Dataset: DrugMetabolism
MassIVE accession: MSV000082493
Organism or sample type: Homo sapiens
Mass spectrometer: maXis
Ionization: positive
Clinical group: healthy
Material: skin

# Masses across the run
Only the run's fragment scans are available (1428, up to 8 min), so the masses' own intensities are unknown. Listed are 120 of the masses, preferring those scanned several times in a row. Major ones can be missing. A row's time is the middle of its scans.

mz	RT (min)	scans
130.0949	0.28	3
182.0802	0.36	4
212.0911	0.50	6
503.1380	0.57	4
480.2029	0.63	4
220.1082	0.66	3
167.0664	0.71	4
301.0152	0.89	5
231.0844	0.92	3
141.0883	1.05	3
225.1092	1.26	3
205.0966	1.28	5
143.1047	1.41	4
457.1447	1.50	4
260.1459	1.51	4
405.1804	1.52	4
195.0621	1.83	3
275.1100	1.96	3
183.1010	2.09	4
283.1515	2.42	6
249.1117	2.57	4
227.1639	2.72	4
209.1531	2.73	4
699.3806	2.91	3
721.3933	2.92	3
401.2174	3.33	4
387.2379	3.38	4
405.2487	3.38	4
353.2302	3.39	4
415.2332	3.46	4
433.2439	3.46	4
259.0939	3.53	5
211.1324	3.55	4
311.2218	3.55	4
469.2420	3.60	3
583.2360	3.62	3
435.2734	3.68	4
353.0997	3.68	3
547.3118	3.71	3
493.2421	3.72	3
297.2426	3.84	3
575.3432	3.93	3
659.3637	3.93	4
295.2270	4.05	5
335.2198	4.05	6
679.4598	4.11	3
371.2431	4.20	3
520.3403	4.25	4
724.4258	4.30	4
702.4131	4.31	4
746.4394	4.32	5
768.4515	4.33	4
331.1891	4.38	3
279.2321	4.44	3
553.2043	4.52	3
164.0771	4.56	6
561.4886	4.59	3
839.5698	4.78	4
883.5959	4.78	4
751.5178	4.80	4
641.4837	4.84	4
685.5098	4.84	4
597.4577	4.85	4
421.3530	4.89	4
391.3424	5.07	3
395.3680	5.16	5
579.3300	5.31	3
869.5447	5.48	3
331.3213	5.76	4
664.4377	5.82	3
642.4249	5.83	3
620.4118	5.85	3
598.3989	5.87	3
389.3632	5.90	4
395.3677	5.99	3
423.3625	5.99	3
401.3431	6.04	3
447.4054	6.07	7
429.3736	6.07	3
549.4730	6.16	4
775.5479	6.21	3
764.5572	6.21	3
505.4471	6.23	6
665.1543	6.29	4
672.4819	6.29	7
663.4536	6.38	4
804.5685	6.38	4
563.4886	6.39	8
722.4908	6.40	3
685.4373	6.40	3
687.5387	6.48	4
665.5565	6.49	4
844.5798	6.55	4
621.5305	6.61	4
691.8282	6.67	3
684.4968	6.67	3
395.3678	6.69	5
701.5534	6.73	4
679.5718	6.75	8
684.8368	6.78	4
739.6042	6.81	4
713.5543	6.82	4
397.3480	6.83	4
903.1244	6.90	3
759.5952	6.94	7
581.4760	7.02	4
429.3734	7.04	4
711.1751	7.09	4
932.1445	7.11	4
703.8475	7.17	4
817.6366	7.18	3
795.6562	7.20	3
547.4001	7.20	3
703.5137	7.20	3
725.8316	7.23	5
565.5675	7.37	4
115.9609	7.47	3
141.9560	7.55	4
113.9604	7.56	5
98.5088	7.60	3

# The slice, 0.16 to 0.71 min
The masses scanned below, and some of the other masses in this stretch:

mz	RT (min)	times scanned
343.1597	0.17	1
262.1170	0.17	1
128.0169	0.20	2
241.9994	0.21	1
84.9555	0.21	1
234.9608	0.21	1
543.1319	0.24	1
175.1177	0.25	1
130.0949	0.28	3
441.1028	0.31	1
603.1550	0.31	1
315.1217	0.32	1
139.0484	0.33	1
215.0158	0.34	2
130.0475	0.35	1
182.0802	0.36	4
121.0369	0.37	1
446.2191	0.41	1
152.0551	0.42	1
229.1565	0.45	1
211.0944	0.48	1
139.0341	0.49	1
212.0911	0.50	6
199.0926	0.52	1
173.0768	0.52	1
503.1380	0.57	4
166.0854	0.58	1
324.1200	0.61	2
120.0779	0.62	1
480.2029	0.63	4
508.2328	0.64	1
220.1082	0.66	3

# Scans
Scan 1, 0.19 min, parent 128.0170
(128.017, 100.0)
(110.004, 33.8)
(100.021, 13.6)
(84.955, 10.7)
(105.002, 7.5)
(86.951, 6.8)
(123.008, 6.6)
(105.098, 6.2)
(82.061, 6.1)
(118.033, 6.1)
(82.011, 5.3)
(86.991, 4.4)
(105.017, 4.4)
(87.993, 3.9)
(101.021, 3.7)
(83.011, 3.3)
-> [M+H]+ of C5H5NOS; best candidate, uncertain: Pyrithione, On1ccccc1=S.

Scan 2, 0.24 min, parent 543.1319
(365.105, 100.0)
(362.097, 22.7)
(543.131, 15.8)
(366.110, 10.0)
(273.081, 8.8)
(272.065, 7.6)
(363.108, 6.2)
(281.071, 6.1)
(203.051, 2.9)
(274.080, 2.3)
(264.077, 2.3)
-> Tentative formulas, best first: C17H28N4O14P+ 0.09.

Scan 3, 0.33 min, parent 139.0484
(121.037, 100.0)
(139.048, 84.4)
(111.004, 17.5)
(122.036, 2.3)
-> The ion is C4H8N2NaO2+. Estimated probability 0.94.
Chance of each structure for C4H8N2O2 [M+Na]+:
  10% CC(=O)NNC(C)=O
  3% 2-hydroxyiminobutanamide, CCC(=NO)C(N)=O
  87% not listed
Assigned peaks:
  m/z 121.037 C4H6N2NaO+ loss of H2O
  m/z 139.048 C4H8N2NaO2+ (precursor)

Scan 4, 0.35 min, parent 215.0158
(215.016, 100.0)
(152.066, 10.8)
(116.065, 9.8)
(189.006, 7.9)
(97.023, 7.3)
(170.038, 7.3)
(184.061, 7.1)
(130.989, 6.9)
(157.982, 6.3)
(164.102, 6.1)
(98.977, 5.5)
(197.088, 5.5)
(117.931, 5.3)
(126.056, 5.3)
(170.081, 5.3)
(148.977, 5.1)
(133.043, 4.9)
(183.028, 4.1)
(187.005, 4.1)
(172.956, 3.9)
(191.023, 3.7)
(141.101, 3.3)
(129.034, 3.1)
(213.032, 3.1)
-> The ion is C6H8NaO7+. Another ion of the same compound would help confirm this.

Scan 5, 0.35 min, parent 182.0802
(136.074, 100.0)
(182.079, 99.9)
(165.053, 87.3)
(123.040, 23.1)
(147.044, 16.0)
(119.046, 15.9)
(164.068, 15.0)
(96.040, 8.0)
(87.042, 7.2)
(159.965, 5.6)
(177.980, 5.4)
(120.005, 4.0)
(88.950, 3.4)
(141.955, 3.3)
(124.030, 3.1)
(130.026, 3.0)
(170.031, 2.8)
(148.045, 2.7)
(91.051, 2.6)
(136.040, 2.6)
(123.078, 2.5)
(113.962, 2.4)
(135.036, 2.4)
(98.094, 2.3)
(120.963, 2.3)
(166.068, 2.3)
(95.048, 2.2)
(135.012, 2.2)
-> [M+H]+ of C9H11NO3: Tyrosine, NC(Cc1ccc(O)cc1)C(=O)O. Estimated probability 0.91. Likely class: Carboxylic acids and derivatives. This scan alone may not settle the call.
Chance of each structure for C9H11NO3 [M+H]+:
  91% Tyrosine, NC(Cc1ccc(O)cc1)C(=O)O
  9% not listed
Assigned peaks:
  m/z 136.074 C8H10NO+ tyrosine immonium
  m/z 147.044 C9H7O2+ loss of H2O + NH3
  m/z 165.053 C9H9O3+ loss of NH3
  m/z 182.079 C9H12NO3+ (precursor)

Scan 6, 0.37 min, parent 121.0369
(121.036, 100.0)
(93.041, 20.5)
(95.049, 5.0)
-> The ion is C4H6N2NaO+. Another ion of the same compound would help confirm this. Estimated probability 0.91.
Assigned peaks:
  m/z 93.041 C3H6N2Na+ loss of CO
  m/z 121.036 C4H6N2NaO+ (precursor)

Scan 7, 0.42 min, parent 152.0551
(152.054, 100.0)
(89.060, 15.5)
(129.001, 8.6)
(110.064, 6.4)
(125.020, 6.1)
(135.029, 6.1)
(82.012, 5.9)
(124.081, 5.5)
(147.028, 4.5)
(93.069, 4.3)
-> Tentative composition C4H10NO5+. May be an in-source fragment.

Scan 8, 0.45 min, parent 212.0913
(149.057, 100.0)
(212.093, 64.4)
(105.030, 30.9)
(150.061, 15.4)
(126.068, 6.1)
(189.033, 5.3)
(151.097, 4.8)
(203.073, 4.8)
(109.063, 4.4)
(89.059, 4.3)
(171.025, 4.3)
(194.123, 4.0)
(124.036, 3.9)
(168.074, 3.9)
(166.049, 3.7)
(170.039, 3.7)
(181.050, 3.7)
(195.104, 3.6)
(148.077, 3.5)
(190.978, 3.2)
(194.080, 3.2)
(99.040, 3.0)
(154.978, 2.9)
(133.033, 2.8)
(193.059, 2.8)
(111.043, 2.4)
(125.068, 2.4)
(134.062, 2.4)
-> Tentative composition C10H14NO4+. Much of the strong signal is not assigned to this ion.

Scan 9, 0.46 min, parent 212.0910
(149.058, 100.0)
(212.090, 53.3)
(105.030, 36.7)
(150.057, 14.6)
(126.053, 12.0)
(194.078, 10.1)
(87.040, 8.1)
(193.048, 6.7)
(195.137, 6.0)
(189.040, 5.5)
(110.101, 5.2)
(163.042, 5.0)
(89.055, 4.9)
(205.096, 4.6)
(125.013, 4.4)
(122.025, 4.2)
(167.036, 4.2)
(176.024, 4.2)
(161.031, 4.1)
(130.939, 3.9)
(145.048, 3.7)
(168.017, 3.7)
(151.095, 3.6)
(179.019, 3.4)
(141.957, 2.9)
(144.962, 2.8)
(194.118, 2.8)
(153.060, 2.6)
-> Tentative composition C10H14NO4+. Estimated probability 0.60.
Chance of each structure for C10H10O4 [M+NH4]+:
  15% 2-formyloxyethyl benzoate, O=COCCOC(=O)c1ccccc1 (in silico)
  85% not listed
Assigned peaks:
  m/z 149.058 C9H9O2+ loss of CH5NO2
  m/z 212.090 C10H14NO4+ (precursor)

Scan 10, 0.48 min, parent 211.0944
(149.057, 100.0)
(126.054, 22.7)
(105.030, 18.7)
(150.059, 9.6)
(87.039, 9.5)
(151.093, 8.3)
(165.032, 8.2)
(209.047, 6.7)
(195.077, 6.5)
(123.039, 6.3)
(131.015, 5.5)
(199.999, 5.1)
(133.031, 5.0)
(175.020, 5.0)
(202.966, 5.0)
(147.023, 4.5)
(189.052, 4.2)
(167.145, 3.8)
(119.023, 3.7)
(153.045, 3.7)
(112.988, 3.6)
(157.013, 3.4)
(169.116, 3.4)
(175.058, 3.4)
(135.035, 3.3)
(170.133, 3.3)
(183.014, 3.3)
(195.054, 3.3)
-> The ion is C11H15O4+. This scan alone may not settle the call. Much of the strong signal is not assigned to this ion.

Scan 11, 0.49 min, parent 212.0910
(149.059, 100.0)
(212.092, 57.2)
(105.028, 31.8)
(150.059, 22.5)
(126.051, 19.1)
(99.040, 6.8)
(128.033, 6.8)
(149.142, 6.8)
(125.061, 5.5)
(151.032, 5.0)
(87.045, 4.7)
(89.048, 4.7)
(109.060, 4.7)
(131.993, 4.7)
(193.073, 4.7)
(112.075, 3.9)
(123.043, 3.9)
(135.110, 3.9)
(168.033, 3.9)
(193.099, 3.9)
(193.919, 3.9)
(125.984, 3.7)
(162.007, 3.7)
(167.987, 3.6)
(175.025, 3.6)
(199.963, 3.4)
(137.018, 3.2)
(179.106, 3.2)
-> Tentative composition C10H14NO4+. Estimated probability 0.60.
Chance of each structure for C10H10O4 [M+NH4]+:
  15% 2-formyloxyethyl benzoate, O=COCCOC(=O)c1ccccc1 (in silico)
  85% not listed
Assigned peaks:
  m/z 87.045 C4H7O2+
  m/z 125.061 C7H9O2+ loss of C3H5NO2
  m/z 149.059 C9H9O2+ loss of CH5NO2
  m/z 212.092 C10H14NO4+ (precursor)

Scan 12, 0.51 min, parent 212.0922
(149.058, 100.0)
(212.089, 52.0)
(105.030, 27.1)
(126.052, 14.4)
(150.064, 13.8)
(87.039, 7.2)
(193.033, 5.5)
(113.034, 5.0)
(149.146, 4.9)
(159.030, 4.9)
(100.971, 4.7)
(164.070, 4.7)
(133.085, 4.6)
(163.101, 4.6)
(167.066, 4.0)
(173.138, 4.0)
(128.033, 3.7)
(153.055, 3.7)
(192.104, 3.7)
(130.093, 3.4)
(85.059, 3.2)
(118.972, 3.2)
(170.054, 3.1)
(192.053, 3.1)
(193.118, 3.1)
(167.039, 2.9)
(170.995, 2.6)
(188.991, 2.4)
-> Tentative composition C10H14NO4+. Estimated probability 0.60.
Chance of each structure for C10H10O4 [M+NH4]+:
  15% 2-formyloxyethyl benzoate, O=COCCOC(=O)c1ccccc1 (in silico)
  85% not listed
Assigned peaks:
  m/z 149.058 C9H9O2+ loss of CH5NO2
  m/z 164.070 C9H10NO2+ loss of CH4O2
  m/z 212.089 C10H14NO4+ (precursor)

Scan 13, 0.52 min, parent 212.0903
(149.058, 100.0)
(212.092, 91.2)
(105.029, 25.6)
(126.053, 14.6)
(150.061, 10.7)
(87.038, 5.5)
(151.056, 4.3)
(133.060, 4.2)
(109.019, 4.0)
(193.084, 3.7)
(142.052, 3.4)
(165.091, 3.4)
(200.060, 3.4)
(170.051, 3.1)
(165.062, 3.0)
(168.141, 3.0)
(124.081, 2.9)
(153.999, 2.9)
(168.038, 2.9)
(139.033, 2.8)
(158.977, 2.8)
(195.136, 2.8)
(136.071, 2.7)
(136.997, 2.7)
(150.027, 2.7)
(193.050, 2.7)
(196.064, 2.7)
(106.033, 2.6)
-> C10H14NO4+; most likely C10H10O4 as [M+NH4]+. No structure assigned. Estimated probability 0.75.
Chance of each structure for C10H10O4 [M+NH4]+:
  19% 2-formyloxyethyl benzoate, O=COCCOC(=O)c1ccccc1 (in silico)
  81% not listed
Assigned peaks:
  m/z 149.058 C9H9O2+ loss of CH5NO2
  m/z 212.092 C10H14NO4+ (precursor)

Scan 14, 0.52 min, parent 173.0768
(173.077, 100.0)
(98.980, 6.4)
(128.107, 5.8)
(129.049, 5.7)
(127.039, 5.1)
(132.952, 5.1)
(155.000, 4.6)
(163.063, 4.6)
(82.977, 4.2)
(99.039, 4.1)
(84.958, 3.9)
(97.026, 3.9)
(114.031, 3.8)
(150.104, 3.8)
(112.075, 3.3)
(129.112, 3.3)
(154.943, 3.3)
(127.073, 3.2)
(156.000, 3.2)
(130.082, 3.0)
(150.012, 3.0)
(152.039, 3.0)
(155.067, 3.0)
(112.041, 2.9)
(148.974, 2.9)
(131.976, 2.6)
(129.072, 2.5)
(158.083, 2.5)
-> Tentative composition C6H14NaO4+. Another ion of the same compound would help confirm this.

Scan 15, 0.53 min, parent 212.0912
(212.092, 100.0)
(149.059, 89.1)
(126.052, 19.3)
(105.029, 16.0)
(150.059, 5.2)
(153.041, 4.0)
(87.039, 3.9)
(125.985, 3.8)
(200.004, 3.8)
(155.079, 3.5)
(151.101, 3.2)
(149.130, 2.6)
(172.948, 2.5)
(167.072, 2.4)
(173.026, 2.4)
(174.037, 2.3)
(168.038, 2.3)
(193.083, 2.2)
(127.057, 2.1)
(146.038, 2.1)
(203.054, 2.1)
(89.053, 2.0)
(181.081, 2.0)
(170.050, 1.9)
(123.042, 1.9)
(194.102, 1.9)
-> Tentative composition C10H14NO4+. Estimated probability 0.60.
Chance of each structure for C10H10O4 [M+NH4]+:
  15% 2-formyloxyethyl benzoate, O=COCCOC(=O)c1ccccc1 (in silico)
  85% not listed
Assigned peaks:
  m/z 149.059 C9H9O2+ loss of CH5NO2
  m/z 212.092 C10H14NO4+ (precursor)

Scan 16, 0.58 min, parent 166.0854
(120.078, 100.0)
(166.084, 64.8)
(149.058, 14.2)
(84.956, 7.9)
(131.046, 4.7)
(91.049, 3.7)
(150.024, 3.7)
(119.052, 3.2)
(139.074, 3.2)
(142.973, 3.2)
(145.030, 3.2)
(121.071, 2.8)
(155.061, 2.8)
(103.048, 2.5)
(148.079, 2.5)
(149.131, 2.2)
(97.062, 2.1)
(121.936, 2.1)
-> Tentative composition C9H12NO2+. This scan alone may not settle the call.

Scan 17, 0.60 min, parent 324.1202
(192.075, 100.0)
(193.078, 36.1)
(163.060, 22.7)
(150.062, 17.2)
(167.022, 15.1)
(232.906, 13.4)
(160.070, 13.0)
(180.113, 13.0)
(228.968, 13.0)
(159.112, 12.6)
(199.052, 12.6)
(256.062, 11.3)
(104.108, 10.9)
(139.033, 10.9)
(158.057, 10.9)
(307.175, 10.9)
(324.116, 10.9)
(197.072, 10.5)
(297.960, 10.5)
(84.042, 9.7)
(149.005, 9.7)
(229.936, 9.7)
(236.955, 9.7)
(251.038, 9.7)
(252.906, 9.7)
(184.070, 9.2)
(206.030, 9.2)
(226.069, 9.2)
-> Losses from the precursor: C5H8O4 to 192.075. By mass alone: 104.108 C5H14NO+.

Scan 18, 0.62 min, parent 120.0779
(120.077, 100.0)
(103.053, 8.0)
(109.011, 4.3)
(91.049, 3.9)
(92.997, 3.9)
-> Tentative composition C3H10N3O2+. This scan alone may not settle the call.

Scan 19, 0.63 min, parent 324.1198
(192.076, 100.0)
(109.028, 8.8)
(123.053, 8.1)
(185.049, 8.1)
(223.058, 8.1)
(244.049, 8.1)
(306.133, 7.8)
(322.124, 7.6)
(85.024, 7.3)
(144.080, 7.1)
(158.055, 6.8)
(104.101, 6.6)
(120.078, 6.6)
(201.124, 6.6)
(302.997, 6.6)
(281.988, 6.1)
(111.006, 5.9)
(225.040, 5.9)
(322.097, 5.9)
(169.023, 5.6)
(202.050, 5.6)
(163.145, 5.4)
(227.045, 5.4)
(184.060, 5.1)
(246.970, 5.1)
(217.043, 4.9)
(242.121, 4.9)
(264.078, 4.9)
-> Tentative formulas, best first: C14H18N3O6+ 0.13. Losses from the precursor: C5H8O4 to 192.076.

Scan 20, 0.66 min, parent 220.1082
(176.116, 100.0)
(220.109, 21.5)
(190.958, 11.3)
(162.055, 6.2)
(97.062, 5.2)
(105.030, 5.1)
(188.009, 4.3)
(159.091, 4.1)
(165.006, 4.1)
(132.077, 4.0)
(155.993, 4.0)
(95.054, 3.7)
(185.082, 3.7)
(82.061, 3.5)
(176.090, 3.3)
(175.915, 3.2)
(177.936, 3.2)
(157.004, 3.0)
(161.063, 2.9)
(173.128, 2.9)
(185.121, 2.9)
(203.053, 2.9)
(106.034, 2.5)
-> Tentative formulas, best first: C11H14N3O2+ 0.39.

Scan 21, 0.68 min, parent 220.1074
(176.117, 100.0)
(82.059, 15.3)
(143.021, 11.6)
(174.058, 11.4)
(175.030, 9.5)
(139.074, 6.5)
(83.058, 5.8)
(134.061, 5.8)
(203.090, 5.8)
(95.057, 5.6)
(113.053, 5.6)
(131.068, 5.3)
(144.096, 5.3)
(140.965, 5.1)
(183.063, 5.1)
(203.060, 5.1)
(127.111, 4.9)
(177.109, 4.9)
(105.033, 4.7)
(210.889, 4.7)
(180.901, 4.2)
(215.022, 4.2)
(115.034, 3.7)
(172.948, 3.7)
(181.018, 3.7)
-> Tentative composition C11H14N3O2+. The call may need more than this one scan. Estimated probability 0.51.
Assigned peaks:
  m/z 105.033 C7H5O+
  m/z 134.061 C8H8NO+ loss of C3H6N2O
  m/z 139.074 C8H11O2+ loss of C3H3N3
  m/z 176.117 C10H14N3+ loss of CO2

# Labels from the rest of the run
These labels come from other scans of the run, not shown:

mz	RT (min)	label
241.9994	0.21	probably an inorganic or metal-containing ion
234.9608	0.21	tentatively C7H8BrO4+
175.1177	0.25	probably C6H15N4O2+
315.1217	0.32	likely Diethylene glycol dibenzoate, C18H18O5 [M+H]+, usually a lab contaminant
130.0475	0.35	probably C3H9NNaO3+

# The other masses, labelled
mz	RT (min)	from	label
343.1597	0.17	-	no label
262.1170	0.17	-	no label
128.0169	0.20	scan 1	tentatively Pyrithione, C5H5NOS [M+H]+
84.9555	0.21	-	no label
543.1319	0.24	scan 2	no label
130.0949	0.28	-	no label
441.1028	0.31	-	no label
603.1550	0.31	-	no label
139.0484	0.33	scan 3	C4H8N2NaO2+
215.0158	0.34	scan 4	probably C6H8NaO7+
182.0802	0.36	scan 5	likely Tyrosine, C9H11NO3 [M+H]+
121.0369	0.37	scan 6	probably C4H6N2NaO+
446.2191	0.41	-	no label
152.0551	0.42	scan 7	tentatively C4H10NO5+
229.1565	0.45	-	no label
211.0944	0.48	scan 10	probably C11H15O4+ (the spectrum may be mixed)
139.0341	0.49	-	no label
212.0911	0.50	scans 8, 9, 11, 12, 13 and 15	probably C10H10O4 [M+NH4]+
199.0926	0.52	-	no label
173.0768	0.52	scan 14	tentatively C6H14NaO4+
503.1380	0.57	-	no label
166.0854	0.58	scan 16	tentatively C9H12NO2+
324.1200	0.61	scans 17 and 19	no label
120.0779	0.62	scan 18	tentatively C3H10N3O2+
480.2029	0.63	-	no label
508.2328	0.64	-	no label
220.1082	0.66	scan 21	tentatively C11H14N3O2+